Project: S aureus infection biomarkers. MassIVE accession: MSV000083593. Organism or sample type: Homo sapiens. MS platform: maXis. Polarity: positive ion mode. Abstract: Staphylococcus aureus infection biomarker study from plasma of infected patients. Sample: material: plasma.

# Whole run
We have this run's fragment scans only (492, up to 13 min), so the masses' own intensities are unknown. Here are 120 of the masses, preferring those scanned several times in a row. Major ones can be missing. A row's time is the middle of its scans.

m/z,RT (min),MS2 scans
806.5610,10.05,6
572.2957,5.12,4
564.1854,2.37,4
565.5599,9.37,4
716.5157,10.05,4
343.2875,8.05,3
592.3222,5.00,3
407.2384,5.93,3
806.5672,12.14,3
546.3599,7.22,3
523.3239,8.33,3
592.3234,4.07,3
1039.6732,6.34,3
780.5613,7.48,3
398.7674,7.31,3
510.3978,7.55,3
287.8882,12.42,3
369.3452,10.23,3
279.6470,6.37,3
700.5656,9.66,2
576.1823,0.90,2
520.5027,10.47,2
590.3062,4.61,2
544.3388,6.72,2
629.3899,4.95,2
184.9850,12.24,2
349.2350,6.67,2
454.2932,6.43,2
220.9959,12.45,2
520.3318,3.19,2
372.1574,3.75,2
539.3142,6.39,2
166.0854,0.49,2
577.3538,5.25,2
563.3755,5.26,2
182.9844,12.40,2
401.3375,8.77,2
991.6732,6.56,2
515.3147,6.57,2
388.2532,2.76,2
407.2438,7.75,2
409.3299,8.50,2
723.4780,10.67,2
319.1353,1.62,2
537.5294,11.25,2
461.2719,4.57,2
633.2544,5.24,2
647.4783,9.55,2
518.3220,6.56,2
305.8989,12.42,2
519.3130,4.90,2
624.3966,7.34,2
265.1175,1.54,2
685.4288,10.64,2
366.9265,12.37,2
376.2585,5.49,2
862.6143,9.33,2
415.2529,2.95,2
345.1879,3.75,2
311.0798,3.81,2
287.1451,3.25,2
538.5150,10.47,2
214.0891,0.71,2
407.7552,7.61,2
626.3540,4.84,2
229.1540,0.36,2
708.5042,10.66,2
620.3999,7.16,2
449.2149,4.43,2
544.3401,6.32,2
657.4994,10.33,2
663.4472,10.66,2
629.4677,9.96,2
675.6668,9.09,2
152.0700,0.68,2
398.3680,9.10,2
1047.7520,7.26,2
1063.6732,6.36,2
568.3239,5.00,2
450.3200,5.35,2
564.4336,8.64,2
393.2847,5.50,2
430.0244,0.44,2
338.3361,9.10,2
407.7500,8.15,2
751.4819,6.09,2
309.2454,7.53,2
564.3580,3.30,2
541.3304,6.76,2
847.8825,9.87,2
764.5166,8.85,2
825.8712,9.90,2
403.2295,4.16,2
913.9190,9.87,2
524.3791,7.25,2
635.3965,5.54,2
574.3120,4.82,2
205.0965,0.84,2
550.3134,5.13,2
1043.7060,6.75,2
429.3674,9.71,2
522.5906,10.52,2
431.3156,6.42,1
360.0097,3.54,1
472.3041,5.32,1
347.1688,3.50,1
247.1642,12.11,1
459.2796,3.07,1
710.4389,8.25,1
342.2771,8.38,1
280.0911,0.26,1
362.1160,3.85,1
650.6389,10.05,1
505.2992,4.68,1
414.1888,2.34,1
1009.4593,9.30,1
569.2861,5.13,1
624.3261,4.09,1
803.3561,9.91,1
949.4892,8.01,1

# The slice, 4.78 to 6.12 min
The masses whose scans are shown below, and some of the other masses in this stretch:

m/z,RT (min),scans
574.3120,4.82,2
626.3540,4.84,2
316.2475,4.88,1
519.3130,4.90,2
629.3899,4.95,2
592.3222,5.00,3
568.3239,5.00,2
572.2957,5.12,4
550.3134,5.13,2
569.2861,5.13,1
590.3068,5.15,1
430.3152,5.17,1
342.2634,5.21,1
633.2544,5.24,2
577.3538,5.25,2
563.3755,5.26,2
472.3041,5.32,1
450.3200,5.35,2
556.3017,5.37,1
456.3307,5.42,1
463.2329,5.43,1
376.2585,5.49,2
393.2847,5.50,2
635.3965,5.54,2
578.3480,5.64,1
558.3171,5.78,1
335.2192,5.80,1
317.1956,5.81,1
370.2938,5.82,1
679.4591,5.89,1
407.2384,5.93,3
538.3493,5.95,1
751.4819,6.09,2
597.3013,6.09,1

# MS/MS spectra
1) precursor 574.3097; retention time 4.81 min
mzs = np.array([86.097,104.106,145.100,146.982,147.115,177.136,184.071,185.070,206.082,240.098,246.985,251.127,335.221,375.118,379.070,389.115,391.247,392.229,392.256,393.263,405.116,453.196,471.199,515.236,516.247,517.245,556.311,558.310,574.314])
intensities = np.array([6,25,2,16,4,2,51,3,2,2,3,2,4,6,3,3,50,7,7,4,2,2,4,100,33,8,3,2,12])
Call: Assigned ions: 515.236 C23H41NaO9P+, 104.106 C5H14NO+. Tentatively the lipid PC 18:1;O (C26H50NO9P, [M+Na]+). Estimated probability 0.84.

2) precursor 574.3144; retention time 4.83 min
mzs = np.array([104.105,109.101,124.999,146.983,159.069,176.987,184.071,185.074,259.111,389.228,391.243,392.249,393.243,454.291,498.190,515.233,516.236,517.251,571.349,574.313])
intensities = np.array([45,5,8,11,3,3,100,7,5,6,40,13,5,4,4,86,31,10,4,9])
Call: Assigned product ions: 517.251 C23H43NaO9P+, 515.233 C23H41NaO9P+, 454.291 C21H45NO7P+, 146.983 C4H4O4P+, 109.101 C8H13+, 104.105 C5H14NO+. Composition C26H50NNaO9P+; not identified further. Estimated probability 0.97. Likely class: Glycerophospholipids.

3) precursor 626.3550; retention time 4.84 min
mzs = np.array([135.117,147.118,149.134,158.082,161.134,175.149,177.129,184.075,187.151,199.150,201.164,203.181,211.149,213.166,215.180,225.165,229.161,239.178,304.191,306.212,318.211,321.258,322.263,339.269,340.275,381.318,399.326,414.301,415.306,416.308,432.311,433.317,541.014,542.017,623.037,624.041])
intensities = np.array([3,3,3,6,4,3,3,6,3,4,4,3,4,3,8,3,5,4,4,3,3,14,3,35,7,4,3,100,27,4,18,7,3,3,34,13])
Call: Fragments: 432.311 C26H42NO4+, 414.301 C26H40NO3+, 339.269 C24H35O+, 321.258 C24H33+. Ion C32H52NO11+, likely [M+H]+ of C32H51NO11; structure open. Estimated probability 0.94.
Possible structures for C32H51NO11 [M+H]+ (probability):
- Glycochenodeoxycholic acid 3-glucuronide, CC(CCC(=O)NCC(=O)O)C1CCC2C3C(O)CC4CC(OC5OC(C(=O)O)C(O)C(O)C5O)CCC4(C)C3CCC12C, p=23%
- CC(CCC(=O)NCC(=O)O)C1CCC2C3CCC4CC(OC5OC(C(=O)O)C(O)C(O)C5O)CCC4(C)C3CC(O)C12C (in silico), p=8%
- none of these, p=69%

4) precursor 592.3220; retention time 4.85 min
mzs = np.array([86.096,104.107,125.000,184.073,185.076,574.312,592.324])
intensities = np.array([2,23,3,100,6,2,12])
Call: Ranked ion formulas (unconfirmed): C33H47NNaO7+, score 0.51; C30H46N3O9+, score 0.20. Top candidate: [M+Na]+ of C33H47NO7. Low-mass fragments fit 104.107 C5H14NO+. Often a marker: 104.107 (choline); isomers are possible.

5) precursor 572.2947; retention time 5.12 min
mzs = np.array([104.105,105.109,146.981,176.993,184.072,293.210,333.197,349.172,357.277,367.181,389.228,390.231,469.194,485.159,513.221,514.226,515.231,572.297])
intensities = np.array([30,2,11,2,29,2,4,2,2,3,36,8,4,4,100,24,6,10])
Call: Tentatively the lipid LPC 18:3;O2 (C26H48NO9P, [M+Na]+). This ion alone may not settle the call. Estimated probability 0.52.

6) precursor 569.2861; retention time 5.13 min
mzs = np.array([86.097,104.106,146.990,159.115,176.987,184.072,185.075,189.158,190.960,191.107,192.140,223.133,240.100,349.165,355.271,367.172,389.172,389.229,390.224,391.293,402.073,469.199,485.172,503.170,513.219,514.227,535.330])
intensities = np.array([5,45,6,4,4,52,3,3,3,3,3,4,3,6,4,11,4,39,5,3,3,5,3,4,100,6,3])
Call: Mass differences fit C4H8 to 513.219. Low-mass fragments fit 104.106 C5H14NO+. Often a marker: 104.106 (choline); isomers are possible.

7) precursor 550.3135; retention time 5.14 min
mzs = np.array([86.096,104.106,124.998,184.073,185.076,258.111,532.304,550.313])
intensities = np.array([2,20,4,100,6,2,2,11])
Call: Comes out with scan 5, and the two masses fit one molecule, C26H48NO9P, as [M+Na]+ there and [M+H]+ here. The ion is then C26H49NO9P+.

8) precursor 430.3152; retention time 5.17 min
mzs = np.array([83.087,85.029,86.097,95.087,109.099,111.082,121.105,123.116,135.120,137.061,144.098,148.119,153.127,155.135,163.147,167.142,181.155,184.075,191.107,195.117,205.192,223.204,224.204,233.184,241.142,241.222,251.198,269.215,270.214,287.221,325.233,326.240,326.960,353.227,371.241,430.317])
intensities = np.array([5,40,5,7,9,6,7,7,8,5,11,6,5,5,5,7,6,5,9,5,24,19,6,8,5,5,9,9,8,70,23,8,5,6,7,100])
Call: Fragment formulas: 287.221 C16H31O4+, 205.192 C15H25+, 85.029 C4H5O2+. Composition C23H44NO6+; not identified further. Estimated probability 0.99.

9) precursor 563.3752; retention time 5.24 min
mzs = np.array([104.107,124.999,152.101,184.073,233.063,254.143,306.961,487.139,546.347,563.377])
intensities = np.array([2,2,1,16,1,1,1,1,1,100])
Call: Low-mass fragments fit 104.107 C5H14NO+.

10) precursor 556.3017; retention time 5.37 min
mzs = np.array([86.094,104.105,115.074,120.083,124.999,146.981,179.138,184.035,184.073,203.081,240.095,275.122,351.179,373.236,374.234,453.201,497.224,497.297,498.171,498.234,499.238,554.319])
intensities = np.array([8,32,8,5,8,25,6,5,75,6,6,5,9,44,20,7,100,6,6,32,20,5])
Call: Assigned product ions: 499.238 C23H41NaO8P+, 497.224 C23H39NaO8P+, 146.981 C2H5NaO4P+, 104.105 C5H14NO+. Likely the lipid PC 18:2 (C26H48NO8P, [M+Na]+). Estimated probability 0.87.

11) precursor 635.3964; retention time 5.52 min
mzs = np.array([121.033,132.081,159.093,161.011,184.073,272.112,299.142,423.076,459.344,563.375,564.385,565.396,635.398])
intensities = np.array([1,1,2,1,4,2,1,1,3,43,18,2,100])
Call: Best ion formula, uncertain: C30H60NaO12+. Estimated probability 0.63.
Possible structures for C30H60O12 [M+Na]+ (probability):
- CCCCCCCCCOCCOCCOCCOCCOCCOCCOCCOCCOCCOCCC(=O)O (in silico), p=16%
- none of these, p=84%

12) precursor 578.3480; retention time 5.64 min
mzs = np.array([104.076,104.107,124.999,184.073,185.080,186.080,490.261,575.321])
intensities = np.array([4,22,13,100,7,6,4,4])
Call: Peaks explained: 185.080 C9H13O4+, 124.999 C2H6O4P+, 104.107 C5H14NO+. Likely the lipid PC 20:2;O (C28H52NO9P, [M+H]+). Estimated probability 0.80.

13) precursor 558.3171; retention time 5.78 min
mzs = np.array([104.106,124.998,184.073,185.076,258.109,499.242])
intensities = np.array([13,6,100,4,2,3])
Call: Assigned ions: 124.998 C2H6O4P+, 104.106 C5H14NO+. Tentatively the lipid LPC 20:5;O (C28H48NO8P, [M+H]+). Estimated probability 0.65.

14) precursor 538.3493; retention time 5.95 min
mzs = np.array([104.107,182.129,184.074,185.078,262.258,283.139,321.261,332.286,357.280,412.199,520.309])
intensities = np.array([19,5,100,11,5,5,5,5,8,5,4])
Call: Assigned product ions: 357.280 C24H37O2+, 104.107 C5H14NO+. Ion C26H53NO8P+, likely [M+H]+ of C26H52NO8P; structure open. Estimated probability 0.94.

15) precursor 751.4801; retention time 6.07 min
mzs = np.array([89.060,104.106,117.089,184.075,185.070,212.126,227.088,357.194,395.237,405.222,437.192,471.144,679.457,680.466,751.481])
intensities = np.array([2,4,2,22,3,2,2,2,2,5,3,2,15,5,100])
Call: Low-mass fragments fit 104.106 C5H14NO+, 89.060 C4H9O2+. Often a marker: 104.106 (choline); isomers are possible.

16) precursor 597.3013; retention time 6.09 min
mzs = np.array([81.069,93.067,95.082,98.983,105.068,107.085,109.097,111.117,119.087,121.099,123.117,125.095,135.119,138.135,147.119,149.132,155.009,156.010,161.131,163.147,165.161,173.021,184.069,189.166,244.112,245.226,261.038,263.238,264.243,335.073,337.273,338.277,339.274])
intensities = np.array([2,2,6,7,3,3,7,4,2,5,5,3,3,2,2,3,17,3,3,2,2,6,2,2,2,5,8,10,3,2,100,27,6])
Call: Fragment formulas: 337.273 C21H37O3+, 263.238 C18H31O+, 155.009 C3H8O5P+, 98.983 H4O4P+. Tentatively the lipid LPI 18:2 (C27H49O12P, [M+H]+). Estimated probability 0.66.

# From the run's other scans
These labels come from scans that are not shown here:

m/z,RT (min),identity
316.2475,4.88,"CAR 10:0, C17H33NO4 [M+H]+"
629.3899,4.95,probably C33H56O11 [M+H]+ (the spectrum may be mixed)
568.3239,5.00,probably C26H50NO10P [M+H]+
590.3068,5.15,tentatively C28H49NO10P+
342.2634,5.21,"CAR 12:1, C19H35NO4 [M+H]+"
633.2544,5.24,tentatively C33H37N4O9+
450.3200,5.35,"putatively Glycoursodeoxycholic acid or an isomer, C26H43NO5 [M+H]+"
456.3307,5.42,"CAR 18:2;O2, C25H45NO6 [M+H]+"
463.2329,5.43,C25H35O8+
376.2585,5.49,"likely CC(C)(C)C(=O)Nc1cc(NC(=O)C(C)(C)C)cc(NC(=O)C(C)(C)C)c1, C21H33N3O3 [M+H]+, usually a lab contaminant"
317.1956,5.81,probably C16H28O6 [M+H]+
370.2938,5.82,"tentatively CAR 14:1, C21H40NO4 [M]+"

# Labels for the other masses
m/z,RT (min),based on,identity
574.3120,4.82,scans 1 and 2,"tentatively PC 18:1;O, C26H50NO9P [M+Na]+"
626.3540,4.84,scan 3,probably C32H51NO11 [M+H]+
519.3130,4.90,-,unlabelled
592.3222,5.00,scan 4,unlabelled
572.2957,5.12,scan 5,"tentatively LPC 18:3;O2, C26H48NO9P [M+Na]+"
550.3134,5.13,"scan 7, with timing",probably [M+H]+ of the molecule that gives 572.2957 (tentatively LPC 18:3;O2)
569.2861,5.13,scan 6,unlabelled
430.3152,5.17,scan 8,C23H44NO6+
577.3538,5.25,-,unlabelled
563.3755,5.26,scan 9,unlabelled
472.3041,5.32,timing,probably [M+Na]+ of the molecule that gives 450.3200 (putatively Glycoursodeoxycholic acid or an isomer)
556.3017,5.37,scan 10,"likely PC 18:2, C26H48NO8P [M+Na]+"
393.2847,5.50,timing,"probably [M+NH4]+ of the molecule that gives 376.2585 (C21H33N3O3), usually a lab contaminant"
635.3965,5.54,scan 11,tentatively C30H60NaO12+
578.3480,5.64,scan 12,"likely PC 20:2;O, C28H52NO9P [M+H]+"
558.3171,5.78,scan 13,"tentatively LPC 20:5;O, C28H48NO8P [M+H]+"
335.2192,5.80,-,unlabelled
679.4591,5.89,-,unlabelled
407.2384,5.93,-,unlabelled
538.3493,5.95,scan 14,probably C26H52NO8P [M+H]+
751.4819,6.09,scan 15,unlabelled
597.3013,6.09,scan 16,"tentatively LPI 18:2, C27H49O12P [M+H]+"

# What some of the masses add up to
- At 5.12 min, 2 masses probably come from one molecule, tentatively LPC 18:3;O2 (C26H48NO9P): 572.2957 [M+Na]+ and 550.3134 [M+H]+.
- At 5.35 min, 2 masses probably come from one molecule, putatively Glycoursodeoxycholic acid or an isomer (C26H43NO5): 450.3200 [M+H]+ and 472.3041 [M+Na]+.
- At 5.49 min, 2 masses probably come from one molecule, likely CC(C)(C)C(=O)Nc1cc(NC(=O)C(C)(C)C)cc(NC(=O)C(C)(C)C)c1 (C21H33N3O3), usually a lab contaminant: 376.2585 [M+H]+ and 393.2847 [M+NH4]+.